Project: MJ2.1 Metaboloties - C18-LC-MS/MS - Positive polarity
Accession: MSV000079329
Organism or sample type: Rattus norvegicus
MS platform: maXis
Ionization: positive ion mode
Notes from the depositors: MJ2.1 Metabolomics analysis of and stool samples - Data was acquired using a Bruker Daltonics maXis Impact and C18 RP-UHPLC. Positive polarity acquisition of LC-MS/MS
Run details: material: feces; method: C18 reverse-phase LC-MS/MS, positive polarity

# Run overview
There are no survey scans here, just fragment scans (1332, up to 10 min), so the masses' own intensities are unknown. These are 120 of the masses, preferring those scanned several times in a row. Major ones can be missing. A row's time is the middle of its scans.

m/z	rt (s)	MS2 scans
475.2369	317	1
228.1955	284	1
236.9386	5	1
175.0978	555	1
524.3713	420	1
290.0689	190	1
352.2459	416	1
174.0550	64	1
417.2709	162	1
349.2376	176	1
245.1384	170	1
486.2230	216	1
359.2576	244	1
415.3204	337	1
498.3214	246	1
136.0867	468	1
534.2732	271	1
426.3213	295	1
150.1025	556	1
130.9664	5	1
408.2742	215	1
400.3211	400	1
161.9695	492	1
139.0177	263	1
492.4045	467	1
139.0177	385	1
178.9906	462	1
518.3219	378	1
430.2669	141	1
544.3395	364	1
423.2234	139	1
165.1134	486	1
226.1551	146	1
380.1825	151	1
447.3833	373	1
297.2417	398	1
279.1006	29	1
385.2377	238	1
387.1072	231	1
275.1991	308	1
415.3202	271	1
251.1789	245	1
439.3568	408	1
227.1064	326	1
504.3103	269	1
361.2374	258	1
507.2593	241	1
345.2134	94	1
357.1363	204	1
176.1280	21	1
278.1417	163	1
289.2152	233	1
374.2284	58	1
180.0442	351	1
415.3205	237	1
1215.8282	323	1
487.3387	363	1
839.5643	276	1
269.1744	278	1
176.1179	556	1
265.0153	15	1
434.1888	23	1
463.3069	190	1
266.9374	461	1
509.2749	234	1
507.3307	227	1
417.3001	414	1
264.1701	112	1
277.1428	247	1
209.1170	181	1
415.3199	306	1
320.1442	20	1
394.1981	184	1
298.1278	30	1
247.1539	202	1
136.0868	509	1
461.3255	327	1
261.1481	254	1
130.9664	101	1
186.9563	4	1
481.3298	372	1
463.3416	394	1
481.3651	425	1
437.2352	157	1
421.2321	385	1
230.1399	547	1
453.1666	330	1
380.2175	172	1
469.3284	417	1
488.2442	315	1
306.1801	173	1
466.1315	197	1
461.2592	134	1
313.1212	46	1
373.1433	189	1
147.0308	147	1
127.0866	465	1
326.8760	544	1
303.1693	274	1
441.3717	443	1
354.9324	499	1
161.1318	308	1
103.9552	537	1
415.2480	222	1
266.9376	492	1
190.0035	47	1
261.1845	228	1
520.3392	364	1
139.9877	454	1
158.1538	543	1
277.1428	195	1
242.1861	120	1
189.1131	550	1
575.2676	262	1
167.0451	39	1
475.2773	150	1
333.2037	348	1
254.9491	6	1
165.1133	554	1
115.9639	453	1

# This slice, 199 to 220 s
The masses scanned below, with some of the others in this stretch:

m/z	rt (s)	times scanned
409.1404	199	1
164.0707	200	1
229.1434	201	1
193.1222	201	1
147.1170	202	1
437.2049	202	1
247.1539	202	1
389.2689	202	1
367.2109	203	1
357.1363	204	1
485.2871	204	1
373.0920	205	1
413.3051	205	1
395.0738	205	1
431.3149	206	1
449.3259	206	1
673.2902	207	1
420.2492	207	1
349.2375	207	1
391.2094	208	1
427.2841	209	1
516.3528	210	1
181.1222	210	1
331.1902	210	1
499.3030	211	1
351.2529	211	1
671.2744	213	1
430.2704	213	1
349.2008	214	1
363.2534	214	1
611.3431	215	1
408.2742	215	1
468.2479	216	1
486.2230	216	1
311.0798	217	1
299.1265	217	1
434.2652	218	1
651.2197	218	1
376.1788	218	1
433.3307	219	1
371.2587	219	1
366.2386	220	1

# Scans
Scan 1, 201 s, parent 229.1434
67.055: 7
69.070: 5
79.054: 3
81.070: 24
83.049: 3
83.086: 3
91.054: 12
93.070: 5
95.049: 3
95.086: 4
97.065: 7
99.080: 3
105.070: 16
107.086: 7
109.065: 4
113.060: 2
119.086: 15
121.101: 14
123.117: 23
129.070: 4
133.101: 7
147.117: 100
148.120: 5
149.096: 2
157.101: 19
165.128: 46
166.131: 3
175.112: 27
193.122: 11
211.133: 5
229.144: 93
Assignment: [M+H]+ of FA 12:2;O2, C12H20O4; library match, given at the level the spectrum supports.
Peak assignments:
  m/z 67.055 C5H7+
  m/z 69.070 C5H9+
  m/z 79.054 C6H7+
  m/z 81.070 C6H9+
  m/z 83.049 C5H7O+
  m/z 83.086 C6H11+
  m/z 91.054 C7H7+
  m/z 93.070 C7H9+
  m/z 95.049 C6H7O+
  m/z 95.086 C7H11+
  m/z 97.065 C6H9O+
  m/z 99.080 C6H11O+
  m/z 105.070 C8H9+
  m/z 107.086 C8H11+
  m/z 109.065 C7H9O+
  m/z 113.060 C6H9O2+
  m/z 119.086 C9H11+
  m/z 121.101 C9H13+
  m/z 123.117 C9H15+
  m/z 129.070 C10H9+
  m/z 133.101 C10H13+
  m/z 147.117 C11H15+
  m/z 157.101 C12H13+
  m/z 165.128 C11H17O+ (loss of CH2O2 + H2O)
  m/z 175.112 C12H15O+ (loss of 3 H2O)
  m/z 193.122 C12H17O2+ (loss of 2 H2O)
  m/z 229.144 precursor

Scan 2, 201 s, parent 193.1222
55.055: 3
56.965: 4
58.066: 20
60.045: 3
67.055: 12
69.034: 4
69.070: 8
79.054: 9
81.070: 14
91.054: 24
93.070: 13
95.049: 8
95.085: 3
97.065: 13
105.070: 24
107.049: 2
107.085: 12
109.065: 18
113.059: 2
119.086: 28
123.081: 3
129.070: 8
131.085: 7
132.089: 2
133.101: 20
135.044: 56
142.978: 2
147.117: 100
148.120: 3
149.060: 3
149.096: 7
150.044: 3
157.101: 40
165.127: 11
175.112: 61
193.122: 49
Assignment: Appears at about the same time as scan 1, and together they fit one molecule, C12H20O4, as [M+H]+ there and [M+H-2H2O]+ here. So this ion is probably C12H17O2+.
Peak assignments:
  m/z 67.055 C5H7+
  m/z 69.070 C5H9+
  m/z 79.054 C6H7+
  m/z 81.070 C6H9+
  m/z 91.054 C7H7+
  m/z 93.070 C7H9+
  m/z 95.049 C6H7O+ (loss of C6H10O)
  m/z 97.065 C6H9O+ (loss of C6H8O)
  m/z 105.070 C8H9+ (loss of C4H8O2)
  m/z 107.085 C8H11+ (loss of C4H6O2)
  m/z 109.065 C7H9O+ (loss of C5H8O)
  m/z 119.086 C9H11+ (loss of C3H6O2)
  m/z 129.070 C10H9+
  m/z 131.085 C10H11+ (loss of C2H6O2)
  m/z 133.101 C10H13+ (loss of C2H4O2)
  m/z 135.044 C8H7O2+ (loss of C4H10)
  m/z 147.117 C11H15+ (loss of CH2O2)
  m/z 149.096 C10H13O+ (loss of C2H4O)
  m/z 157.101 C12H13+ (loss of 2 H2O)
  m/z 165.127 C11H17O+ (loss of CO)
  m/z 175.112 C12H15O+ (loss of H2O)
  m/z 193.122 precursor

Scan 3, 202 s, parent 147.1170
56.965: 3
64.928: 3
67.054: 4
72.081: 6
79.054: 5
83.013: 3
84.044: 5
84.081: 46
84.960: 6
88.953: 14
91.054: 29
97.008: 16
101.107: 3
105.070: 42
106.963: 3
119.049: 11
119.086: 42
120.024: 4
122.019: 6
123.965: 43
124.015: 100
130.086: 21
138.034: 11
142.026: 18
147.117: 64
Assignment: Precursor loses C2H4 to 119.086, C3H6 to 105.070, C4H8 to 91.054. By mass alone: 119.086 C9H11+, 105.070 C8H9+, 91.054 C7H7+. Commonly read as 91.054 (benzyl or tropylium), though other structures fit.

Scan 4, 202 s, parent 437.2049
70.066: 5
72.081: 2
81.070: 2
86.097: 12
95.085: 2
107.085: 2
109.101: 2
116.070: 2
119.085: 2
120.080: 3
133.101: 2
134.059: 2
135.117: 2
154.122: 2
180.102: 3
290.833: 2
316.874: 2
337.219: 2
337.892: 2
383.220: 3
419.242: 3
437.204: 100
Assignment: Likely formula C23H30N2O5 ([M+Na]+, ion C23H30N2NaO5+). (p = 0.91). Likely class: Phenols. This ion alone may not settle the call.
Peak assignments:
  m/z 70.066 C4H8N+
  m/z 72.081 C4H10N+
  m/z 81.070 C6H9+
  m/z 86.097 C5H12N+
  m/z 95.085 C7H11+
  m/z 107.085 C8H11+
  m/z 109.101 C8H13+
  m/z 116.070 C5H10NO2+
  m/z 119.085 C9H11+
  m/z 120.080 C8H10N+
  m/z 133.101 C10H13+
  m/z 134.059 C8H8NO+
  m/z 135.117 C10H15+
  m/z 154.122 C9H16NO+
  m/z 180.102 C10H14NO2+
  m/z 437.204 precursor

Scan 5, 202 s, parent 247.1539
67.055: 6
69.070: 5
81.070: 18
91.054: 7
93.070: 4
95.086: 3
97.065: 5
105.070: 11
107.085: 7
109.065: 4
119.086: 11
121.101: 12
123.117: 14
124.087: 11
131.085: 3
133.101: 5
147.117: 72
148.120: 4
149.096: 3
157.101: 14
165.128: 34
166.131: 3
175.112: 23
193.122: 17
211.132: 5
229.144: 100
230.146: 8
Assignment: Likely formula C12H22O5 ([M+H]+, ion C12H23O5+). (p = 1.00).
Peak assignments:
  m/z 67.055 C5H7+
  m/z 69.070 C5H9+
  m/z 81.070 C6H9+
  m/z 91.054 C7H7+
  m/z 93.070 C7H9+
  m/z 97.065 C6H9O+
  m/z 105.070 C8H9+
  m/z 107.085 C8H11+
  m/z 109.065 C7H9O+
  m/z 119.086 C9H11+
  m/z 121.101 C9H13+
  m/z 123.117 C9H15+
  m/z 133.101 C10H13+
  m/z 147.117 C11H15+
  m/z 157.101 C12H13+
  m/z 165.128 C11H17O+
  m/z 175.112 C12H15O+
  m/z 193.122 C12H17O2+ (loss of 3 H2O)
  m/z 211.132 C12H19O3+ (loss of 2 H2O)
  m/z 229.144 C12H21O4+ (loss of H2O)
Chance of each structure for C12H22O5 [M+H]+:
  3-hydroxydodecanedioic acid, O=C(O)CCCCCCCCC(O)CC(=O)O: 0.43
  6-hydroxydodecanedioic acid, O=C(O)CCCCCC(O)CCCCC(=O)O: 0.08
  5-hydroxydodecanedioic acid, O=C(O)CCCCCCC(O)CCCC(=O)O: 0.05
  none of these: 0.44

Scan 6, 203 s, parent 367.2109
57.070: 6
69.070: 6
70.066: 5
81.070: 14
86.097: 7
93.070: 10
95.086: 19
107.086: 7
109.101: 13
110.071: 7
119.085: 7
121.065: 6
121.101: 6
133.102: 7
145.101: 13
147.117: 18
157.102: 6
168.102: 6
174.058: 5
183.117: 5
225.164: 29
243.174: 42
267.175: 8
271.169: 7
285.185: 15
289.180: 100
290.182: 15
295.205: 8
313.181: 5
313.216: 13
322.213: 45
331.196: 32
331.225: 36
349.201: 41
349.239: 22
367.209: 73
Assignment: Likely formula C20H30O6 ([M+H]+, ion C20H31O6+). (p = 0.72).
Peak assignments:
  m/z 57.070 C4H9+
  m/z 69.070 C5H9+
  m/z 81.070 C6H9+
  m/z 93.070 C7H9+
  m/z 95.086 C7H11+
  m/z 107.086 C8H11+
  m/z 109.101 C8H13+
  m/z 119.085 C9H11+
  m/z 121.065 C8H9O+
  m/z 121.101 C9H13+
  m/z 133.102 C10H13+
  m/z 145.101 C11H13+
  m/z 147.117 C11H15+
  m/z 157.102 C12H13+
  m/z 183.117 C14H15+
  m/z 225.164 C17H21+
  m/z 243.174 C17H23O+
  m/z 267.175 C19H23O+
  m/z 271.169 C18H23O2+
  m/z 285.185 C19H25O2+
  m/z 289.180 C18H25O3+ (loss of C2H6O3)
  m/z 313.181 C20H25O3+ (loss of 3 H2O)
  m/z 322.213 C19H30O4+•
  m/z 349.201 C20H29O5+ (loss of H2O)
  m/z 367.209 precursor

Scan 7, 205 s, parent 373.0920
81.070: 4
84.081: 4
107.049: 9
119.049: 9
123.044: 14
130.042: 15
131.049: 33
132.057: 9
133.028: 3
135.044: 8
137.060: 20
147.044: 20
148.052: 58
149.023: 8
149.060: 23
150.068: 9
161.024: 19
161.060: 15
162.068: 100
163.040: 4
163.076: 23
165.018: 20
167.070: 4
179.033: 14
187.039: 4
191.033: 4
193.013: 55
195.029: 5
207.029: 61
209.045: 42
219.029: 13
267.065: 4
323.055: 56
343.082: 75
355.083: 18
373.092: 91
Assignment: Likely formula C19H16O8 ([M+H]+, ion C19H17O8+). (p = 0.99).
Peak assignments:
  m/z 107.049 C7H7O+
  m/z 119.049 C8H7O+
  m/z 123.044 C7H7O2+
  m/z 130.042 C9H6O+•
  m/z 131.049 C9H7O+
  m/z 135.044 C8H7O2+
  m/z 137.060 C8H9O2+
  m/z 147.044 C9H7O2+
  m/z 148.052 C9H8O2+•
  m/z 149.023 C8H5O3+
  m/z 149.060 C9H9O2+
  m/z 161.024 C9H5O3+
  m/z 161.060 C10H9O2+
  m/z 162.068 C10H10O2+•
  m/z 163.076 C10H11O2+
  m/z 165.018 C8H5O4+
  m/z 179.033 C9H7O4+
  m/z 187.039 C11H7O3+
  m/z 191.033 C10H7O4+
  m/z 193.013 C9H5O5+
  m/z 195.029 C9H7O5+
  m/z 207.029 C10H7O5+
  m/z 209.045 C10H9O5+
  m/z 219.029 C11H7O5+
  m/z 323.055 C18H11O6+
  m/z 343.082 C18H15O7+ (loss of CH2O)
  m/z 355.083 C19H15O7+ (loss of H2O)
  m/z 373.092 precursor
Chance of each structure for C19H16O8 [M+H]+:
  COc1c2c(cc3ccc(=O)oc13)OC(c1ccc(O)c(O)c1)C(CO)O2: 0.10
  COc1cc2ccc(=O)oc2c2c1OC(c1ccc(O)c(O)c1)C(CO)O2 (in silico): 0.03
  none of these: 0.87

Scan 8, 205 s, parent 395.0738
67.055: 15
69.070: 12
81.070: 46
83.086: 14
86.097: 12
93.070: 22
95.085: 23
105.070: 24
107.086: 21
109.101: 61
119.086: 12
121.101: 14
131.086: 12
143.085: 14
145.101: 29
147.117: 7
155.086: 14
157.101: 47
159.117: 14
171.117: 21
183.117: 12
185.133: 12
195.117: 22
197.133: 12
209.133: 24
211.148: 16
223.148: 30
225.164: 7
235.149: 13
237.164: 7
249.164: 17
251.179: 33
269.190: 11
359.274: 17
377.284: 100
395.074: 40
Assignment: Elutes with scan 7, and the two masses fit one molecule, C19H16O8, as [M+H]+ there and [M+Na]+ here. Without that clue: By mass alone: 171.117 C13H15+, 159.117 C12H15+, 157.101 C12H13+, 155.086 C12H11+, 147.117 C11H15+, 145.101 C11H13+, 143.085 C11H11+, 131.086 C10H11+, 121.101 C9H13+, 119.086 C9H11+, 109.101 C8H13+, 107.086 C8H11+, 105.070 C8H9+, 95.085 C7H11+, 93.070 C7H9+, 86.097 C5H12N+, 83.086 C6H11+, 81.070 C6H9+, 69.070 C5H9+, 67.055 C5H7+.

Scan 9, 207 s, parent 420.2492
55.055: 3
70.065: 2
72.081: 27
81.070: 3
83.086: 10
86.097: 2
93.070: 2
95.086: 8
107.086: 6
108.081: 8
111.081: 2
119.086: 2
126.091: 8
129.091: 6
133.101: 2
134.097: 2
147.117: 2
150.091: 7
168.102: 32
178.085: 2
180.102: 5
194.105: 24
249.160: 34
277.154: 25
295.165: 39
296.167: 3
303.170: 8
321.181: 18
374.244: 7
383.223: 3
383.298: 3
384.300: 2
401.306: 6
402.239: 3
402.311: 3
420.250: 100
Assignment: Ion formula C22H34N3O5+; adduct and structure open. (p = 0.98).
Peak assignments:
  m/z 55.055 C4H7+
  m/z 70.065 C4H8N+
  m/z 72.081 C4H10N+
  m/z 81.070 C6H9+
  m/z 83.086 C6H11+
  m/z 86.097 C5H12N+
  m/z 93.070 C7H9+
  m/z 95.086 C7H11+
  m/z 107.086 C8H11+
  m/z 108.081 C7H10N+
  m/z 111.081 C7H11O+
  m/z 119.086 C9H11+
  m/z 126.091 C7H12NO+
  m/z 129.091 C7H13O2+
  m/z 133.101 C10H13+
  m/z 134.097 C9H12N+
  m/z 147.117 C11H15+
  m/z 150.091 C9H12NO+
  m/z 168.102 C9H14NO2+
  m/z 178.085 C10H12NO2+
  m/z 180.102 C10H14NO2+
  m/z 194.105 C10H14N2O2+•
  m/z 249.160 C14H21N2O2+
  m/z 277.154 C15H21N2O3+
  m/z 295.165 C15H23N2O4+
  m/z 303.170 C17H23N2O3+
  m/z 321.181 C17H25N2O4+ (loss of C5H9NO)
  m/z 374.244 C21H32N3O3+ (loss of CH2O2)
  m/z 402.239 C22H32N3O4+ (loss of H2O)
  m/z 420.250 precursor

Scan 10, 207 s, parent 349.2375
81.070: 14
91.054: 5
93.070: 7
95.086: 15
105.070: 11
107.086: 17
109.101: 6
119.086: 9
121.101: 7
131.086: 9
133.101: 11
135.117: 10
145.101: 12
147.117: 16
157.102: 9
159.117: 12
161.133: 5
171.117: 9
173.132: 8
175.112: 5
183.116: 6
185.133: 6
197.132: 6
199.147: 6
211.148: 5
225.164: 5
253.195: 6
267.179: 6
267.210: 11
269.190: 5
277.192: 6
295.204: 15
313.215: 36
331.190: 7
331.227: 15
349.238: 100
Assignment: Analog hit: cholic acid | CC(CCC(=O)O)C1CCC2C3C(O)CC4CC(O)CCC4(C)C3CC(O)C12C | [M+H-H2O]+ | delta -42.0470 | -C3H6. 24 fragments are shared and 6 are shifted. Ion formula C21H33O4+. The formula is firmer than the structure.
Peak assignments:
  m/z 81.070 C6H9+
  m/z 91.054 C7H7+
  m/z 93.070 C7H9+
  m/z 95.086 C7H11+
  m/z 105.070 C8H9+
  m/z 107.086 C8H11+
  m/z 109.101 C8H13+
  m/z 119.086 C9H11+
  m/z 121.101 C9H13+
  m/z 131.086 C10H11+
  m/z 133.101 C10H13+
  m/z 135.117 C10H15+
  m/z 145.101 C11H13+
  m/z 147.117 C11H15+
  m/z 157.102 C12H13+
  m/z 159.117 C12H15+
  m/z 161.133 C12H17+
  m/z 171.117 C13H15+
  m/z 173.132 C13H17+
  m/z 183.116 C14H15+
  m/z 185.133 C14H17+
  m/z 199.147 C15H19+
  m/z 267.210 C20H27+
  m/z 295.204 C21H27O+ (loss of 3 H2O)
  m/z 313.215 C21H29O2+ (loss of 2 H2O)
  m/z 331.227 C21H31O3+ (loss of H2O)
  m/z 349.238 precursor

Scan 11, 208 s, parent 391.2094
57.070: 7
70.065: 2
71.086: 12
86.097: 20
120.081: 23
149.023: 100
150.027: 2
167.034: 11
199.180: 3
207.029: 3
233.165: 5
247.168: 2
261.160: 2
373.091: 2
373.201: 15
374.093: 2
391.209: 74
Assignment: Precursor loses H2O to 373.201. By mass alone: 120.081 C8H10N+, 86.097 C5H12N+, 71.086 C5H11+, 57.070 C4H9+. Commonly read as 120.081 (phenylalanine immonium), 86.097 (leucine or isoleucine immonium), though other structures fit.

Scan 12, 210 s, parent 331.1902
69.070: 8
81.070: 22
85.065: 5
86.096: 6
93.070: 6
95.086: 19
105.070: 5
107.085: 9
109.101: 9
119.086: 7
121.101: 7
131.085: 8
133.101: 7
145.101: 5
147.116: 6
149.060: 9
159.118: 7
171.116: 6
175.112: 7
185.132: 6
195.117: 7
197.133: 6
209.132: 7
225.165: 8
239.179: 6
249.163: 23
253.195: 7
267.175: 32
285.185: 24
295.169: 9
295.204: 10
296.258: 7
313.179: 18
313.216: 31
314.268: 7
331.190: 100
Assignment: Precursor loses H2O to 313.179, 2 H2O to 295.169, CH2O2 to 285.185, CH2O2 + H2O to 267.175. By mass alone: 171.116 C13H15+, 159.118 C12H15+, 147.116 C11H15+, 145.101 C11H13+, 133.101 C10H13+, 131.085 C10H11+, 121.101 C9H13+, 119.086 C9H11+, 109.101 C8H13+, 107.085 C8H11+, 105.070 C8H9+, 95.086 C7H11+, 93.070 C7H9+, 86.096 C5H12N+, 81.070 C6H9+, 69.070 C5H9+. Commonly read as 86.096 (leucine or isoleucine immonium), though other structures fit.

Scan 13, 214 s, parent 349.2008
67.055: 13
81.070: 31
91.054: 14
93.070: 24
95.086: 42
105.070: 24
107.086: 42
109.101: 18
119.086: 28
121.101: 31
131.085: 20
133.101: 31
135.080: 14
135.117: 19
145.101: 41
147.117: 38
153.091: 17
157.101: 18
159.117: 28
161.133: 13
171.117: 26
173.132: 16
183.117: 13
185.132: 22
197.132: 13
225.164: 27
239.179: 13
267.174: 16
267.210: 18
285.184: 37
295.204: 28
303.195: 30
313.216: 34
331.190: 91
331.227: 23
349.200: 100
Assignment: Likely formula C20H28O5 ([M+H]+, ion C20H29O5+). (p = 0.82).
Peak assignments:
  m/z 67.055 C5H7+
  m/z 81.070 C6H9+
  m/z 91.054 C7H7+
  m/z 93.070 C7H9+
  m/z 95.086 C7H11+
  m/z 105.070 C8H9+
  m/z 107.086 C8H11+
  m/z 109.101 C8H13+
  m/z 119.086 C9H11+
  m/z 121.101 C9H13+
  m/z 131.085 C10H11+
  m/z 133.101 C10H13+
  m/z 135.080 C9H11O+
  m/z 135.117 C10H15+
  m/z 145.101 C11H13+
  m/z 147.117 C11H15+
  m/z 153.091 C9H13O2+
  m/z 157.101 C12H13+
  m/z 159.117 C12H15+
  m/z 161.133 C12H17+
  m/z 171.117 C13H15+
  m/z 173.132 C13H17+
  m/z 183.117 C14H15+
  m/z 185.132 C14H17+
  m/z 197.132 C15H17+
  m/z 225.164 C17H21+
  m/z 239.179 C18H23+
  m/z 267.174 C19H23O+
  m/z 285.184 C19H25O2+ (loss of CH2O2 + H2O)
  m/z 303.195 C19H27O3+ (loss of CH2O2)
  m/z 331.190 C20H27O4+ (loss of H2O)
  m/z 349.200 precursor

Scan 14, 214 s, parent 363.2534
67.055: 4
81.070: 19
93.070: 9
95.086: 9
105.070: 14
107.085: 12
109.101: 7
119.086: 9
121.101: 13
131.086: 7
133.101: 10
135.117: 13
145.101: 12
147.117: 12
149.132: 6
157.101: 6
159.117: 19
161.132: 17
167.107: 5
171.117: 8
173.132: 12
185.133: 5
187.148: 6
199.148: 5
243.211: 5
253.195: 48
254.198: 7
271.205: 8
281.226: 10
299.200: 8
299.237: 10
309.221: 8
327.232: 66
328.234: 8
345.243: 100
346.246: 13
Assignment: Level 3: related to the [M+H-H2O]+ ion of aphidicolin, CC1(CO)C(O)CCC2(C)C1CCC1CC3CC12CCC3(O)CO, with +C2H2O (+42.0106 Da). (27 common, 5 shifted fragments) Ion formula C22H35O4+. Treat the relationship as a lead only.
Peak assignments:
  m/z 67.055 C5H7+
  m/z 81.070 C6H9+
  m/z 93.070 C7H9+
  m/z 95.086 C7H11+
  m/z 105.070 C8H9+
  m/z 107.085 C8H11+
  m/z 109.101 C8H13+
  m/z 119.086 C9H11+
  m/z 121.101 C9H13+
  m/z 131.086 C10H11+
  m/z 133.101 C10H13+
  m/z 135.117 C10H15+
  m/z 145.101 C11H13+
  m/z 147.117 C11H15+
  m/z 149.132 C11H17+
  m/z 157.101 C12H13+
  m/z 159.117 C12H15+
  m/z 161.132 C12H17+
  m/z 171.117 C13H15+
  m/z 173.132 C13H17+
  m/z 185.133 C14H17+
  m/z 187.148 C14H19+
  m/z 199.148 C15H19+
  m/z 299.237 C21H31O+ (loss of CH2O2 + H2O)
  m/z 309.221 C22H29O+ (loss of 3 H2O)
  m/z 327.232 C22H31O2+ (loss of 2 H2O)
  m/z 345.243 C22H33O3+ (loss of H2O)

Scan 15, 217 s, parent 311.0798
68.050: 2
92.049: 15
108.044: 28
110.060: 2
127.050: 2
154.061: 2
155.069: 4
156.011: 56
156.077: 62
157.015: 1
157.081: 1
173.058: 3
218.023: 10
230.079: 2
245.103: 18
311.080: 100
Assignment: Sulfadimethoxine, C12H14N4O4S, [M+H]+, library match (level 2). SMILES COc1cc(NS(=O)(=O)c2ccc(N)cc2)nc(OC)n1 The spectrum does not separate it from Sulfadoxine (COc1ncnc(NS(=O)(=O)c2ccc(N)cc2)c1OC).
Peak assignments:
  m/z 92.049 C6H6N+
  m/z 108.044 C6H6NO+
  m/z 110.060 C6H8NO+
  m/z 127.050 C5H7N2O2+
  m/z 154.061 C6H8N3O2+
  m/z 156.011 C6H6NO2S+
  m/z 156.077 C6H10N3O2+
  m/z 218.023 C6H8N3O4S+ (loss of C6H7N)
  m/z 245.103 C12H13N4O2+ (loss of H2O2S)
  m/z 311.080 precursor

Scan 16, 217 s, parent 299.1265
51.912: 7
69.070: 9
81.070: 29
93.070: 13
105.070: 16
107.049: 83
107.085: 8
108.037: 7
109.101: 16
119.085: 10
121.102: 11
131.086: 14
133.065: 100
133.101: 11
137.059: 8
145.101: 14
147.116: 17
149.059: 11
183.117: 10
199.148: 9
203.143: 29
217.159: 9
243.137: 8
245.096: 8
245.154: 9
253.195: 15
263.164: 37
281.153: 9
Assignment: Best ion formula, uncertain: C18H19O4+. (p = 0.80).
Peak assignments:
  m/z 69.070 C5H9+
  m/z 81.070 C6H9+
  m/z 93.070 C7H9+
  m/z 105.070 C8H9+
  m/z 107.049 C7H7O+
  m/z 107.085 C8H11+
  m/z 109.101 C8H13+
  m/z 119.085 C9H11+
  m/z 121.102 C9H13+
  m/z 131.086 C10H11+
  m/z 133.065 C9H9O+
  m/z 133.101 C10H13+
  m/z 137.059 C8H9O2+
  m/z 145.101 C11H13+
  m/z 147.116 C11H15+
  m/z 149.059 C9H9O2+
  m/z 183.117 C14H15+
  m/z 199.148 C15H19+ (loss of C3O4)
  m/z 243.137 C16H19O2+ (loss of C2O2)
  m/z 245.096 C18H13O+ (loss of 3 H2O)

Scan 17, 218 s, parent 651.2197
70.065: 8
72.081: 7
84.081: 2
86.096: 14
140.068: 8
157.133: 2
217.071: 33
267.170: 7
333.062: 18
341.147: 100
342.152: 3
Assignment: By mass alone: 86.096 C5H12N+, 72.081 C4H10N+, 70.065 C4H8N+.

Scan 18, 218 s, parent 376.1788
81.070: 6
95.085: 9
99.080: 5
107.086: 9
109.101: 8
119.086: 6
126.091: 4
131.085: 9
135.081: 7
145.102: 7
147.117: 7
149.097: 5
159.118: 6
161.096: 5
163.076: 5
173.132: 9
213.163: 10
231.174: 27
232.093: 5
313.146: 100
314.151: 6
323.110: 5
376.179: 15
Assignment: Ranked ion formulas (unconfirmed): C17H30NO6S+, score 0.79. The first would be C17H29NO6S as [M+H]+. Under C17H30NO6S+: assigned ions: 313.146 C16H25O4S+, 231.174 C16H23O+, 213.163 C16H21+, 173.132 C13H17+, 163.076 C10H11O2+, 161.096 C11H13O+, 159.118 C12H15+, 149.097 C10H13O+, 147.117 C11H15+, 145.102 C11H13+, 135.081 C9H11O+, 131.085 C10H11+, 119.086 C9H11+, 109.101 C8H13+, 107.086 C8H11+, 99.080 C6H11O+, 95.085 C7H11+, 81.070 C6H9+.

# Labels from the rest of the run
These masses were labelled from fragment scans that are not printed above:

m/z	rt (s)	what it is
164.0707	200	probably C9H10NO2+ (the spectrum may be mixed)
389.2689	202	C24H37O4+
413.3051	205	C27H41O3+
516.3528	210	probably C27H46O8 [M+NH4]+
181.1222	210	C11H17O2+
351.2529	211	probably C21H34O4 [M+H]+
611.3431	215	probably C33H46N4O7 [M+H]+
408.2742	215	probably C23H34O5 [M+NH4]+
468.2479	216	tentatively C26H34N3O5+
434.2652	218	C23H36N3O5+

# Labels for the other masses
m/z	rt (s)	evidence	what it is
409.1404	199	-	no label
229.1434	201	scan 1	putatively FA 12:2;O2, C12H20O4 [M+H]+
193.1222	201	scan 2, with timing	probably [M+H-2H2O]+ of the molecule that gives 229.1434 (putatively FA 12:2;O2)
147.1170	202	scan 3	no label
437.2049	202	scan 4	probably C23H30N2O5 [M+Na]+
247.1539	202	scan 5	probably C12H22O5 [M+H]+
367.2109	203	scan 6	probably C20H30O6 [M+H]+
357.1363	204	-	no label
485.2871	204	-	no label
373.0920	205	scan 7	probably C19H16O8 [M+H]+
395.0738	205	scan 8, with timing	probably [M+Na]+ of the molecule that gives 373.0920 (C19H16O8)
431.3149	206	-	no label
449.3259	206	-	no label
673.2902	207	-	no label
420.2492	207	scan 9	C22H34N3O5+
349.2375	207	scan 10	C21H33O4+
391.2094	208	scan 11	no label
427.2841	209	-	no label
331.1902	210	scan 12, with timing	probably [M+H-H2O]+ of the molecule that gives 349.2008 (C20H28O5)
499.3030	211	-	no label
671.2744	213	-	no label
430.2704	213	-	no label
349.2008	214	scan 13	probably C20H28O5 [M+H]+
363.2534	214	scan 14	C22H35O4+
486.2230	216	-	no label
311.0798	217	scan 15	putatively Sulfadimethoxine or an isomer, C12H14N4O4S [M+H]+, often an added standard
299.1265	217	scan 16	tentatively C18H19O4+
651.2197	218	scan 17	no label
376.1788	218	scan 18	no label
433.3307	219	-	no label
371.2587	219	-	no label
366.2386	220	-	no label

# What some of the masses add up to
- At 201 s, 2 masses probably come from one molecule, putatively FA 12:2;O2 (C12H20O4): 229.1434 [M+H]+ and 193.1222 [M+H-2H2O]+.
- At 205 s, 2 masses probably come from one molecule, C19H16O8: 373.0920 [M+H]+ and 395.0738 [M+Na]+.
- At 214 s, 2 masses probably come from one molecule, C20H28O5: 349.2008 [M+H]+ and 331.1902 [M+H-H2O]+.